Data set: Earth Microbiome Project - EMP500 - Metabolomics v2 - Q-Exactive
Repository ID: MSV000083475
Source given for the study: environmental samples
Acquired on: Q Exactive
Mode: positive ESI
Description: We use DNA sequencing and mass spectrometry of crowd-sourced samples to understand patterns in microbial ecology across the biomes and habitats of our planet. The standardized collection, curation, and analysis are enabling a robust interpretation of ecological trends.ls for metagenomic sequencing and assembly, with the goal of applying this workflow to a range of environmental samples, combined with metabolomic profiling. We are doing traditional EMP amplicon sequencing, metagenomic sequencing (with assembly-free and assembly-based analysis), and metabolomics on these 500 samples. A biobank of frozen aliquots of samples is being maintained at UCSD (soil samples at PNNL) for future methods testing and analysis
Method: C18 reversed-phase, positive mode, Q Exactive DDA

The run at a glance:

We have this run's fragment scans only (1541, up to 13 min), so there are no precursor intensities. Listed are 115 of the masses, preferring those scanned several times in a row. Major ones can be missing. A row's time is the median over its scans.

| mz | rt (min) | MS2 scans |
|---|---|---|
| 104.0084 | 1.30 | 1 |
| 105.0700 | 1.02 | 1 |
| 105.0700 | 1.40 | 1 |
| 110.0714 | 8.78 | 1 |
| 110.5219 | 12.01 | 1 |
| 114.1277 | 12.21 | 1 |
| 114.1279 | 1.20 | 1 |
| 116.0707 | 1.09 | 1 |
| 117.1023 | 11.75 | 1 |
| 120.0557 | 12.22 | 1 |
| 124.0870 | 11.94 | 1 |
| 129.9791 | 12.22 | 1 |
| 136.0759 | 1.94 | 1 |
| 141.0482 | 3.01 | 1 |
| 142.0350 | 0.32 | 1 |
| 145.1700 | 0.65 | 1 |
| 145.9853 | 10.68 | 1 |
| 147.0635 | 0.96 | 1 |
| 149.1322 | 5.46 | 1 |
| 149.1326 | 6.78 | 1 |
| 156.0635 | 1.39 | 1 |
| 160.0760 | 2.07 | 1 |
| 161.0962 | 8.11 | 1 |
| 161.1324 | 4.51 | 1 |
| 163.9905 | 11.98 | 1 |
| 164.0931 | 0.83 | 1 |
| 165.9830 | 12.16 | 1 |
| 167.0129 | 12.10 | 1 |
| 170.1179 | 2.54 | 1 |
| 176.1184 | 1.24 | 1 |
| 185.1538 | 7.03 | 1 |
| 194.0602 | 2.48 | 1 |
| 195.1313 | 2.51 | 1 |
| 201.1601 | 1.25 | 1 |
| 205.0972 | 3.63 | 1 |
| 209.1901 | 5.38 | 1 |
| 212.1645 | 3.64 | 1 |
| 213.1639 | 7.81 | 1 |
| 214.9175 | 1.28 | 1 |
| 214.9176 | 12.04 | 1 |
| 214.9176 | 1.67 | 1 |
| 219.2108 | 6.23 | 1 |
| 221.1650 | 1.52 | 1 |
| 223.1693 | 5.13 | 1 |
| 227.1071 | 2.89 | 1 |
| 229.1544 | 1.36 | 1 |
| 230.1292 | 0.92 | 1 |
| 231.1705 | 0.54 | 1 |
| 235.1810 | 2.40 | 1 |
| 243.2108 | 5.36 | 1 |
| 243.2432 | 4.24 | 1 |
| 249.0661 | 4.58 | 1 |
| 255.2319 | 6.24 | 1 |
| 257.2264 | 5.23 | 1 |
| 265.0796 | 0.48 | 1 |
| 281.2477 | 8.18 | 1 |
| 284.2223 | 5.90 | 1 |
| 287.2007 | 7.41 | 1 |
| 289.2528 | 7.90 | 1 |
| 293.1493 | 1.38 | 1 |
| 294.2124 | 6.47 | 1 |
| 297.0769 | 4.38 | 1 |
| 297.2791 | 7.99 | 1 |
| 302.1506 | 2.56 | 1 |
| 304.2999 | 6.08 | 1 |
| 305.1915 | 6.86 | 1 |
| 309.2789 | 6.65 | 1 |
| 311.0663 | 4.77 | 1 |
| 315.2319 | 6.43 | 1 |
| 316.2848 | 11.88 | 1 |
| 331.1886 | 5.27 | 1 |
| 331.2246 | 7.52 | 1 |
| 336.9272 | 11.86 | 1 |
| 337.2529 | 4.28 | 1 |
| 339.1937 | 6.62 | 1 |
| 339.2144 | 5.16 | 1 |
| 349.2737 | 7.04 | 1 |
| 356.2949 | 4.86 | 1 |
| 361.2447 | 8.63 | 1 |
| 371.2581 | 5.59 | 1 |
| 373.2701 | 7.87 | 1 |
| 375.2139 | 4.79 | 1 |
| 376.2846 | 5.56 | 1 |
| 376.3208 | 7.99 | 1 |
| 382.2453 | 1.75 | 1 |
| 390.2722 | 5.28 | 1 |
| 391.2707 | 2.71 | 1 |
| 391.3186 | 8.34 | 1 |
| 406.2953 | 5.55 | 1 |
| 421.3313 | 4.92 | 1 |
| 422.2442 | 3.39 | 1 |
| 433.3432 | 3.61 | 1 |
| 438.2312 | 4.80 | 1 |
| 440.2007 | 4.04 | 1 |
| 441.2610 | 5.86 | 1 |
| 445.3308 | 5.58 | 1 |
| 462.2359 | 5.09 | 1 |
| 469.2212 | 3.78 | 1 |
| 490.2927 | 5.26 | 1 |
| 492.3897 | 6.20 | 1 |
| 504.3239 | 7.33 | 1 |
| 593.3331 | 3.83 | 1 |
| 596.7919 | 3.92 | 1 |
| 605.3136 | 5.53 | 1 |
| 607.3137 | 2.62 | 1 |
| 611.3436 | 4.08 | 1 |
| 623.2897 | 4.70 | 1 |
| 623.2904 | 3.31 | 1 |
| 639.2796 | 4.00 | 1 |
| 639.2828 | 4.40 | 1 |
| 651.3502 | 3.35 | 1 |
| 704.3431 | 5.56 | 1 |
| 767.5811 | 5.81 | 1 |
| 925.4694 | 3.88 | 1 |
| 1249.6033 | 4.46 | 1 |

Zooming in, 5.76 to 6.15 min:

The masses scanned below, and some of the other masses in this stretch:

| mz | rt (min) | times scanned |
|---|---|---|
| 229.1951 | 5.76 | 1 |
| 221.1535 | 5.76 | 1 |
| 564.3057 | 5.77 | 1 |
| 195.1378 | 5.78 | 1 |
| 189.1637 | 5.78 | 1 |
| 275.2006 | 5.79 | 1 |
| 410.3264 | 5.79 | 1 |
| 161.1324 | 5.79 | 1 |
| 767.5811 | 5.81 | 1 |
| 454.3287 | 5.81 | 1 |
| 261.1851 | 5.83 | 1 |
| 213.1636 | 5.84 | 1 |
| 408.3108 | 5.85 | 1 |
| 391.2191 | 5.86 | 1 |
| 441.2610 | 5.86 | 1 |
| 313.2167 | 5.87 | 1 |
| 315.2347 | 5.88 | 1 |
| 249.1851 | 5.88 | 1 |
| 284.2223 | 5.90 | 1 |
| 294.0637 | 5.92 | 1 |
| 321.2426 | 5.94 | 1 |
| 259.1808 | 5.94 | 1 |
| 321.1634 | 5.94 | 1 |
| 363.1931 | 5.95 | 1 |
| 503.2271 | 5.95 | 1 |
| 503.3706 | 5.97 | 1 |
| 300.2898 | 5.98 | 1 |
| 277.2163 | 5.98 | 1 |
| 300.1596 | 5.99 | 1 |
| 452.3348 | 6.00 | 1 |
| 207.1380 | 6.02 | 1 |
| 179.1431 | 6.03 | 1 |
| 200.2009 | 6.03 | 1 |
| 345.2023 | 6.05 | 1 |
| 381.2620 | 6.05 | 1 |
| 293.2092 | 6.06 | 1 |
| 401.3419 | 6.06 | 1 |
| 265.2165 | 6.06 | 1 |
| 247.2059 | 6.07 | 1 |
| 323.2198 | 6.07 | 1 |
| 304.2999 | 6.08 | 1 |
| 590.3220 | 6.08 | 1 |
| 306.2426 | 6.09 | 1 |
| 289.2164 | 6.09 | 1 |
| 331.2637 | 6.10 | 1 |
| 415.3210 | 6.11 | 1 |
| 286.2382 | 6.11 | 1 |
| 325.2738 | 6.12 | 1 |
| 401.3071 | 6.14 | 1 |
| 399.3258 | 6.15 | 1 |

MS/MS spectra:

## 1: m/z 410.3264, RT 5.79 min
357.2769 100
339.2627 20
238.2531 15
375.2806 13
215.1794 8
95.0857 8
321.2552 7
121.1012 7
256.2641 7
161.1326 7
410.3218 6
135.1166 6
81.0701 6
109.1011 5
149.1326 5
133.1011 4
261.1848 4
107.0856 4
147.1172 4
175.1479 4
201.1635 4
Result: The ion is C24H44NO4+.

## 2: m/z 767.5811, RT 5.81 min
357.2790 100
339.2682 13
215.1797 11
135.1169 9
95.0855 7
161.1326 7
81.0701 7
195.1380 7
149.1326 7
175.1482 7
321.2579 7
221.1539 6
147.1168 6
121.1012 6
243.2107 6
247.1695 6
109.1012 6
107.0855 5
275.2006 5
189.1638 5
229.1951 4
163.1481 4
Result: [M+H]+ of C48H78O7; a weak lead is CC(CCC(=O)OC1CCC2(C)C(CCC3C2CC(O)C2(C)C(C(C)CCC(=O)O)CCC32)C1)C1CCC2C3CCC4CC(O)CCC4(C)C3CC(O)C12C or something close to it. Likely class: Steroids and steroid derivatives.
Fragment ions:
- m/z 81.0701 C6H9+
- m/z 95.0855 C7H11+
- m/z 107.0855 C8H11+
- m/z 109.1012 C8H13+
- m/z 121.1012 C9H13+
- m/z 135.1169 C10H15+
- m/z 147.1168 C11H15+
- m/z 149.1326 C11H17+
- m/z 161.1326 C12H17+
- m/z 163.1481 C12H19+
- m/z 175.1482 C13H19+
- m/z 189.1638 C14H21+
- m/z 195.1380 C12H19O2+
- m/z 215.1797 C16H23+
- m/z 221.1539 C14H21O2+
- m/z 229.1951 C17H25+
- m/z 243.2107 C18H27+
- m/z 247.1695 C16H23O2+
- m/z 275.2006 C18H27O2+
- m/z 321.2579 C24H33+
- m/z 339.2682 C24H35O+
- m/z 357.2790 C24H37O2+

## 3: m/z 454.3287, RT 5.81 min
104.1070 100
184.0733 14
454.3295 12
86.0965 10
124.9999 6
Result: Likely the lipid LPC O-14:0 (C22H48NO6P, [M+H]+).
Fragment ions:
- m/z 86.0965 C5H12N+
- m/z 104.1070 C5H14NO+
- m/z 124.9999 C2H6O4P+
- m/z 184.0733 C5H15NO4P+
- m/z 454.3295 C22H49NO6P+ (precursor)

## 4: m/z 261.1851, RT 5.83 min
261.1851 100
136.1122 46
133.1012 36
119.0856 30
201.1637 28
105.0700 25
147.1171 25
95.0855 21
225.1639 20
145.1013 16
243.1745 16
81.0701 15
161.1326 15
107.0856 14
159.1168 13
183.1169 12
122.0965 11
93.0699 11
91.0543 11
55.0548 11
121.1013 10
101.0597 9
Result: The ion is C17H25O2+. May be an in-source fragment.
Fragment ions:
- m/z 55.0548 C4H7+
- m/z 81.0701 C6H9+
- m/z 91.0543 C7H7+
- m/z 93.0699 C7H9+
- m/z 95.0855 C7H11+
- m/z 101.0597 C5H9O2+
- m/z 105.0700 C8H9+
- m/z 107.0856 C8H11+
- m/z 119.0856 C9H11+
- m/z 121.1013 C9H13+
- m/z 133.1012 C10H13+
- m/z 145.1013 C11H13+
- m/z 147.1171 C11H15+
- m/z 159.1168 C12H15+
- m/z 161.1326 C12H17+
- m/z 183.1169 C14H15+
- m/z 201.1637 C15H21+
- m/z 225.1639 C17H21+
- m/z 243.1745 C17H23O+
- m/z 261.1851 C17H25O2+ (precursor)

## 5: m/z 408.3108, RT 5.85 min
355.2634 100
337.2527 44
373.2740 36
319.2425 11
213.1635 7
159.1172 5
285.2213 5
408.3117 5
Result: [M+NH4]+ of C24H38O4; a weak lead is 7alpha-hydroxy-3-oxo-5beta-cholan-24-oate, CC(CCC(=O)O)C1CCC2C3C(O)CC4CC(=O)CCC4(C)C3CCC12C or something close to it. Likely class: Steroids and steroid derivatives.
Fragment ions:
- m/z 159.1172 C12H15+
- m/z 213.1635 C16H21+
- m/z 319.2425 C24H31+
- m/z 337.2527 C24H33O+
- m/z 355.2634 C24H35O2+
- m/z 373.2740 C24H37O3+
- m/z 408.3117 C24H42NO4+ (precursor)

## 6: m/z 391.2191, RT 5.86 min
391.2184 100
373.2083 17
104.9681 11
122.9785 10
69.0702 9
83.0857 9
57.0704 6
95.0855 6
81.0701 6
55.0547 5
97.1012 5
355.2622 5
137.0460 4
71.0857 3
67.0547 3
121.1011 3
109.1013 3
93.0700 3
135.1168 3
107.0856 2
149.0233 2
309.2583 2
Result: Best ion formula, uncertain: C16H31N4O7+. The call may need more than this one scan.
Fragment ions:
- m/z 55.0547 C4H7+
- m/z 57.0704 C4H9+
- m/z 67.0547 C5H7+
- m/z 69.0702 C5H9+
- m/z 71.0857 C5H11+
- m/z 81.0701 C6H9+
- m/z 83.0857 C6H11+
- m/z 93.0700 C7H9+
- m/z 95.0855 C7H11+
- m/z 97.1012 C7H13+
- m/z 107.0856 C8H11+
- m/z 109.1013 C8H13+
- m/z 121.1011 C9H13+
- m/z 135.1168 C10H15+
- m/z 137.0460 C5H5N4O+
- m/z 149.0233 C8H5O3+
- m/z 373.2083 C16H29N4O6+
- m/z 391.2184 C16H31N4O7+ (precursor)

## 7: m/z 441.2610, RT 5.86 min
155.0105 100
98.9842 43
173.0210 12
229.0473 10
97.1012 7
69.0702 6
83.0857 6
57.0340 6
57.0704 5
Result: A weak lead: LPG O-14:1, C20H41O8P, [M+H]+.
Fragment ions:
- m/z 57.0340 C3H5O+
- m/z 57.0704 C4H9+
- m/z 69.0702 C5H9+
- m/z 83.0857 C6H11+
- m/z 97.1012 C7H13+
- m/z 98.9842 H4O4P+
- m/z 155.0105 C3H8O5P+
- m/z 173.0210 C3H10O6P+
- m/z 229.0473 C6H14O7P+

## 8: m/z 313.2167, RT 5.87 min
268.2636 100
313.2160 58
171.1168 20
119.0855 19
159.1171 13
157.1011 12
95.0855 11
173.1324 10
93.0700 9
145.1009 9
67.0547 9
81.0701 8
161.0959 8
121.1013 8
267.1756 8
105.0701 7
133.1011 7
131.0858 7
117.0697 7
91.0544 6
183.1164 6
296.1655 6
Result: Best ion formula, uncertain: C21H29O2+.

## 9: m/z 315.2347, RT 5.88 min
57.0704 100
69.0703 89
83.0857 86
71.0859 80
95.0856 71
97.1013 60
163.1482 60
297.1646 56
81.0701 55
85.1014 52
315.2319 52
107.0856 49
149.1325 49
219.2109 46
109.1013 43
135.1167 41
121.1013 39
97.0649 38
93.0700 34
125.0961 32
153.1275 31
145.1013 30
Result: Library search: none. Tentative formulas, best first: C18H35O2S+ 0.57. Under C18H35O2S+: fragments: 219.2109 C16H27+, 163.1482 C12H19+, 153.1275 C10H17O+, 149.1325 C11H17+, 145.1013 C11H13+, 135.1167 C10H15+, 125.0961 C8H13O+, 121.1013 C9H13+, 109.1013 C8H13+, 107.0856 C8H11+, 97.1013 C7H13+, 97.0649 C6H9O+, 95.0856 C7H11+, 93.0700 C7H9+, 85.1014 C6H13+, 83.0857 C6H11+, 81.0701 C6H9+, 71.0859 C5H11+, 69.0703 C5H9+, 57.0704 C4H9+.

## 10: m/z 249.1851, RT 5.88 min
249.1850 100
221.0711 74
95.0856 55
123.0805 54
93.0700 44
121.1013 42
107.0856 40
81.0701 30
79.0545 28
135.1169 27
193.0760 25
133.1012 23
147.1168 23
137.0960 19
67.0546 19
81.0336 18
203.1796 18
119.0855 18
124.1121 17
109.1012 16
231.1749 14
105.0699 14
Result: The ion is C16H25O2+.
Fragment ions:
- m/z 67.0546 C5H7+
- m/z 79.0545 C6H7+
- m/z 81.0336 C5H5O+
- m/z 81.0701 C6H9+
- m/z 93.0700 C7H9+
- m/z 95.0856 C7H11+
- m/z 105.0699 C8H9+
- m/z 107.0856 C8H11+
- m/z 109.1012 C8H13+
- m/z 119.0855 C9H11+
- m/z 121.1013 C9H13+
- m/z 123.0805 C8H11O+
- m/z 133.1012 C10H13+
- m/z 135.1169 C10H15+
- m/z 137.0960 C9H13O+
- m/z 147.1168 C11H15+
- m/z 203.1796 C15H23+
- m/z 231.1749 C16H23O+
- m/z 249.1850 C16H25O2+ (precursor)

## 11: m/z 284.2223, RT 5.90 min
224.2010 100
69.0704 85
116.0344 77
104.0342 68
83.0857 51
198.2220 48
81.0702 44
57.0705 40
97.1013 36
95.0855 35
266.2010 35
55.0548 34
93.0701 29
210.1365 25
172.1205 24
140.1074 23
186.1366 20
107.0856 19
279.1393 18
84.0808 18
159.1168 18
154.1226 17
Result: Ion C16H30NO3+, likely [M+H]+ of C16H29NO3; structure open.
Fragment ions:
- m/z 55.0548 C4H7+
- m/z 57.0705 C4H9+
- m/z 69.0704 C5H9+
- m/z 81.0702 C6H9+
- m/z 83.0857 C6H11+
- m/z 84.0808 C5H10N+
- m/z 93.0701 C7H9+
- m/z 95.0855 C7H11+
- m/z 97.1013 C7H13+
- m/z 104.0342 C3H6NO3+
- m/z 107.0856 C8H11+
- m/z 116.0344 C4H6NO3+
- m/z 140.1074 C8H14NO+
- m/z 154.1226 C9H16NO+
- m/z 198.2220 C13H28N+
- m/z 224.2010 C14H26NO+

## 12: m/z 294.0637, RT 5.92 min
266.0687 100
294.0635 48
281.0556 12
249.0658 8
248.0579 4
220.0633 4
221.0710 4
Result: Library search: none. Tentative formulas, best first: C13H13ClN3O3+ 0.36. Precursor loses CO to 266.0687.

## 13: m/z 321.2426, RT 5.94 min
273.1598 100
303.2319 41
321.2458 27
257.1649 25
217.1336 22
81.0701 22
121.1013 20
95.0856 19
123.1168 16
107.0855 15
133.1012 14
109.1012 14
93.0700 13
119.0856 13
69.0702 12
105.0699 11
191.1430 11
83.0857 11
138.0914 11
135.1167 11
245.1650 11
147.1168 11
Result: The ion is C20H33O3+.
Fragment ions:
- m/z 69.0702 C5H9+
- m/z 81.0701 C6H9+
- m/z 83.0857 C6H11+
- m/z 93.0700 C7H9+
- m/z 95.0856 C7H11+
- m/z 105.0699 C8H9+
- m/z 107.0855 C8H11+
- m/z 109.1012 C8H13+
- m/z 119.0856 C9H11+
- m/z 121.1013 C9H13+
- m/z 123.1168 C9H15+
- m/z 133.1012 C10H13+
- m/z 135.1167 C10H15+
- m/z 147.1168 C11H15+
- m/z 191.1430 C13H19O+
- m/z 303.2319 C20H31O2+
- m/z 321.2458 C20H33O3+ (precursor)

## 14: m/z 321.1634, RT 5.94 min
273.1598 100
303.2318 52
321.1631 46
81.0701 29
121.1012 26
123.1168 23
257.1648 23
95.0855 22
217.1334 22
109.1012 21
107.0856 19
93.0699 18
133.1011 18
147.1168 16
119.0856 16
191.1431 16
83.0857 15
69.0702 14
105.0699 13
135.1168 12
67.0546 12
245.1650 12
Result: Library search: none. No formula scored well. Precursor loses CH4S to 273.1598. Low-mass fragments fit 147.1168 C11H15+, 135.1168 C10H15+, 133.1011 C10H13+, 123.1168 C9H15+, 121.1012 C9H13+, 119.0856 C9H11+, 109.1012 C8H13+, 107.0856 C8H11+, 105.0699 C8H9+, 95.0855 C7H11+, 93.0699 C7H9+, 83.0857 C6H11+, 81.0701 C6H9+, 69.0702 C5H9+, 67.0546 C5H7+.

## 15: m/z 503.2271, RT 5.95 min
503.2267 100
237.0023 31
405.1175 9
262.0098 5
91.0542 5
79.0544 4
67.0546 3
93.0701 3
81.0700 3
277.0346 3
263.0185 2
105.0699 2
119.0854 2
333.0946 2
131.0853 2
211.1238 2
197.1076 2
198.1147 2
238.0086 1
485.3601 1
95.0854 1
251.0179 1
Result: Best ion formula, uncertain: C27H35O9+. This ion alone may not settle the call.
Fragment ions:
- m/z 67.0546 C5H7+
- m/z 79.0544 C6H7+
- m/z 81.0700 C6H9+
- m/z 91.0542 C7H7+
- m/z 93.0701 C7H9+
- m/z 95.0854 C7H11+
- m/z 105.0699 C8H9+
- m/z 119.0854 C9H11+
- m/z 131.0853 C10H11+
- m/z 251.0179 C11H7O7+
- m/z 263.0185 C12H7O7+
- m/z 277.0346 C13H9O7+
- m/z 405.1175 C20H21O9+
- m/z 503.2267 C27H35O9+ (precursor)

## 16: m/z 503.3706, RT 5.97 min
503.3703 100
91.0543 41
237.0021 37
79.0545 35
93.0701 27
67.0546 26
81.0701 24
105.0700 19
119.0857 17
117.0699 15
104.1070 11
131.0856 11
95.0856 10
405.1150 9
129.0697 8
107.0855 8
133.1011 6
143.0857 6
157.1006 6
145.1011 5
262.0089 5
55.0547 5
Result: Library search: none. No formula scored well. Low-mass fragments fit 145.1011 C11H13+, 143.0857 C11H11+, 133.1011 C10H13+, 131.0856 C10H11+, 129.0697 C10H9+, 119.0857 C9H11+, 117.0699 C9H9+, 107.0855 C8H11+, 105.0700 C8H9+, 104.1070 C5H14NO+, 95.0856 C7H11+, 93.0701 C7H9+, 91.0543 C7H7+, 81.0701 C6H9+, 79.0545 C6H7+, 67.0546 C5H7+, 55.0547 C4H7+.

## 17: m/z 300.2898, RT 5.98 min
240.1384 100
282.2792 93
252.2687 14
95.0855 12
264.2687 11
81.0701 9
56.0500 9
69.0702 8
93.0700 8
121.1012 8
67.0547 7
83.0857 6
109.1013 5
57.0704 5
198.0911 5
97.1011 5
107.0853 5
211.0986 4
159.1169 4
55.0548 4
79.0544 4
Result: Ion C18H38NO2+, likely [M+H]+ of C18H37NO2; structure open.
Fragment ions:
- m/z 55.0548 C4H7+
- m/z 56.0500 C3H6N+
- m/z 57.0704 C4H9+
- m/z 67.0547 C5H7+
- m/z 69.0702 C5H9+
- m/z 79.0544 C6H7+
- m/z 81.0701 C6H9+
- m/z 83.0857 C6H11+
- m/z 93.0700 C7H9+
- m/z 95.0855 C7H11+
- m/z 97.1011 C7H13+
- m/z 107.0853 C8H11+
- m/z 109.1013 C8H13+
- m/z 121.1012 C9H13+
- m/z 252.2687 C17H34N+
- m/z 264.2687 C18H34N+
- m/z 282.2792 C18H36NO+

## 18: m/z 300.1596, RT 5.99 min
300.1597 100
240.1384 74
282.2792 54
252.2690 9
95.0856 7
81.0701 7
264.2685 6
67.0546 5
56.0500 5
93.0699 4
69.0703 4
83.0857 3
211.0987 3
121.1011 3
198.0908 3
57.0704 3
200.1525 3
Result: Best ion formula, uncertain: C18H22NO3+.
Fragment ions:
- m/z 56.0500 C3H6N+
- m/z 57.0704 C4H9+
- m/z 67.0546 C5H7+
- m/z 69.0703 C5H9+
- m/z 81.0701 C6H9+
- m/z 83.0857 C6H11+
- m/z 93.0699 C7H9+
- m/z 95.0856 C7H11+
- m/z 121.1011 C9H13+
- m/z 198.0908 C13H12NO+
- m/z 240.1384 C16H18NO+
- m/z 300.1597 C18H22NO3+ (precursor)

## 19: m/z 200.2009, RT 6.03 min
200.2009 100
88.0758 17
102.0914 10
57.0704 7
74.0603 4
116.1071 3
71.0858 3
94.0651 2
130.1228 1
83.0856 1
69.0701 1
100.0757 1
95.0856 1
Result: Likely Dodecanamide, CCCCCCCCCCCC(N)=O or a close isomer (C12H25NO, [M+H]+). Likely class: Fatty Acyls.
Fragment ions:
- m/z 57.0704 C4H9+
- m/z 69.0701 C5H9+
- m/z 71.0858 C5H11+
- m/z 74.0603 C3H8NO+
- m/z 83.0856 C6H11+
- m/z 88.0758 C4H10NO+
- m/z 95.0856 C7H11+
- m/z 100.0757 C5H10NO+
- m/z 102.0914 C5H12NO+
- m/z 116.1071 C6H14NO+
- m/z 130.1228 C7H16NO+
- m/z 200.2009 C12H26NO+ (precursor)

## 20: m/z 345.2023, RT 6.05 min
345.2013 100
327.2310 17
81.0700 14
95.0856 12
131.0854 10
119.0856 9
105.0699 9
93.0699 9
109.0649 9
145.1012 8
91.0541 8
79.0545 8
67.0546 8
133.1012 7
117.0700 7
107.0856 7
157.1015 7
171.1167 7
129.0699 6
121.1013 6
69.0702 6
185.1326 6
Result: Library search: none. No formula scored well. Low-mass fragments fit 145.1012 C11H13+, 133.1012 C10H13+, 131.0854 C10H11+, 129.0699 C10H9+, 121.1013 C9H13+, 119.0856 C9H11+, 117.0700 C9H9+, 109.0649 C7H9O+, 107.0856 C8H11+, 105.0699 C8H9+, 95.0856 C7H11+, 93.0699 C7H9+, 91.0541 C7H7+, 81.0700 C6H9+, 79.0545 C6H7+, 69.0702 C5H9+, 67.0546 C5H7+.

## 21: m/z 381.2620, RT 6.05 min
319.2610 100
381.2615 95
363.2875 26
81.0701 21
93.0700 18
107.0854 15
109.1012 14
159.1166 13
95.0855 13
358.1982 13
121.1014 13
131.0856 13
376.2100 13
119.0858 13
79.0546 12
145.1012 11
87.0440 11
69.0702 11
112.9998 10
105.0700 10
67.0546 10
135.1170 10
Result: Best ion formula, uncertain: C20H38NaO5+. This ion alone may not settle the call.
Fragment ions:
- m/z 67.0546 C5H7+
- m/z 69.0702 C5H9+
- m/z 79.0546 C6H7+
- m/z 81.0701 C6H9+
- m/z 87.0440 C4H7O2+
- m/z 93.0700 C7H9+
- m/z 95.0855 C7H11+
- m/z 105.0700 C8H9+
- m/z 107.0854 C8H11+
- m/z 109.1012 C8H13+
- m/z 119.0858 C9H11+
- m/z 121.1014 C9H13+
- m/z 131.0856 C10H11+
- m/z 135.1170 C10H15+
- m/z 145.1012 C11H13+
- m/z 159.1166 C12H15+
- m/z 319.2610 C19H36NaO2+
- m/z 381.2615 C20H38NaO5+ (precursor)

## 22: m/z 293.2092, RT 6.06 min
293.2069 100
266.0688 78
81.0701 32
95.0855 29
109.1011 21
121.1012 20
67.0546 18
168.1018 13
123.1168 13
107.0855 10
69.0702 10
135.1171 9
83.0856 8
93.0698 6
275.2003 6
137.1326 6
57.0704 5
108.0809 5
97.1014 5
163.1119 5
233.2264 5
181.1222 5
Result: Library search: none. No formula scored well. Low-mass fragments fit 137.1326 C10H17+, 123.1168 C9H15+, 121.1012 C9H13+, 109.1011 C8H13+, 107.0855 C8H11+, 97.1014 C7H13+, 95.0855 C7H11+, 93.0698 C7H9+, 83.0856 C6H11+, 81.0701 C6H9+, 69.0702 C5H9+, 67.0546 C5H7+, 57.0704 C4H9+.

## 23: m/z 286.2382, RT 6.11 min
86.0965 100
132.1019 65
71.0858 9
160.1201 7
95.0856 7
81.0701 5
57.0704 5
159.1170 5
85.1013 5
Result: [M+H]+ of C16H31NO3; a weak lead is 2-(decanoylamino)hexanoic acid, CCCCCCCCCC(=O)NC(CCCC)C(=O)O or something close to it. Likely class: Carboxylic acids and derivatives.
Fragment ions:
- m/z 57.0704 C4H9+
- m/z 71.0858 C5H11+
- m/z 81.0701 C6H9+
- m/z 85.1013 C6H13+
- m/z 86.0965 C5H12N+
- m/z 95.0856 C7H11+
- m/z 132.1019 C6H14NO2+

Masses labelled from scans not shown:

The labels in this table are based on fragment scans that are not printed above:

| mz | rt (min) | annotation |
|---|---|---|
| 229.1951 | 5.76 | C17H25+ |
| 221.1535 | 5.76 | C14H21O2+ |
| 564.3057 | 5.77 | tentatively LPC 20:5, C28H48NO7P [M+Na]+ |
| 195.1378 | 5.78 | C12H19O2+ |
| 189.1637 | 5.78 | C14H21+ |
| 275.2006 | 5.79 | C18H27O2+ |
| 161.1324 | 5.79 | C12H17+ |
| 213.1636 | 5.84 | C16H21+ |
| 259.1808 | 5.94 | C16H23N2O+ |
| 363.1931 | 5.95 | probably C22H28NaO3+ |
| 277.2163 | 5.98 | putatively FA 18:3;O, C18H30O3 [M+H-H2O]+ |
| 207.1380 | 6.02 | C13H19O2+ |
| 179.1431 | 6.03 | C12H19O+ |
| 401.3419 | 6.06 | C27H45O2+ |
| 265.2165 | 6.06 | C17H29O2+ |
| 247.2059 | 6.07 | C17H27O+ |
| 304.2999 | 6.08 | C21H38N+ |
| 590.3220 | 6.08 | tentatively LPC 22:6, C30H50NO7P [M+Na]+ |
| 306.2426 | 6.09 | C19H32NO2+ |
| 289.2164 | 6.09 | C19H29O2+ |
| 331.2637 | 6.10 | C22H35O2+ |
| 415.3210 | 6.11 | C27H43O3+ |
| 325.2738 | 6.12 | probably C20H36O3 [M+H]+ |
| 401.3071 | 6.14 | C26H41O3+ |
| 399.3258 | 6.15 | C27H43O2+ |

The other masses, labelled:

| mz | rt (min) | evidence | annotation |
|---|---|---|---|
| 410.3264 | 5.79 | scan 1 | probably C24H44NO4+ |
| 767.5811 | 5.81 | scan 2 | tentatively CC(CCC(=O)OC1CCC2(C)C(CCC3C2CC(O)C2(C)C(C(C)CCC(=O)O)CCC32)C1)C1CCC2C3CCC4CC(O)CCC4(C)C3CC(O)C12C or an isomer, C48H78O7 [M+H]+ |
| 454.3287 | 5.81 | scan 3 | likely LPC O-14:0, C22H48NO6P [M+H]+ |
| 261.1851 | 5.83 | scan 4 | C17H25O2+ |
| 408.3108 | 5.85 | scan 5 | tentatively 7alpha-hydroxy-3-oxo-5beta-cholan-24-oate or an isomer, C24H38O4 [M+NH4]+ |
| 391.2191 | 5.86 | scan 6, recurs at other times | tentatively C16H31N4O7+ (perhaps background, or a peak's tail) |
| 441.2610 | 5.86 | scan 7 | tentatively LPG O-14:1, C20H41O8P [M+H]+ |
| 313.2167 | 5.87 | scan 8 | tentatively C21H29O2+ |
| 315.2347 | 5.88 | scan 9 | unknown |
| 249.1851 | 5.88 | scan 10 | C16H25O2+ |
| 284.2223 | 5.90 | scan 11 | probably C16H29NO3 [M+H]+ |
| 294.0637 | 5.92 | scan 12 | unknown |
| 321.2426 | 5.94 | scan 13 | C20H33O3+ |
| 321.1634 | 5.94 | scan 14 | unknown |
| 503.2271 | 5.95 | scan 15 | tentatively C27H35O9+ |
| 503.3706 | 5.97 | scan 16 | unknown |
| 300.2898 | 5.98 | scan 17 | probably C18H37NO2 [M+H]+ |
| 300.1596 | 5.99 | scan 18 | tentatively C18H22NO3+ |
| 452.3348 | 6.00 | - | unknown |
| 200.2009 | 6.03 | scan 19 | likely Dodecanamide or an isomer, C12H25NO [M+H]+, usually a lab contaminant |
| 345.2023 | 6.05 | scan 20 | unknown |
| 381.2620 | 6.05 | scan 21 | tentatively C20H38NaO5+ |
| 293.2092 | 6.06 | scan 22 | unknown |
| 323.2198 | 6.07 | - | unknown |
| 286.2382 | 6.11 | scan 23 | tentatively 2-(decanoylamino)hexanoic acid or an isomer, C16H31NO3 [M+H]+ |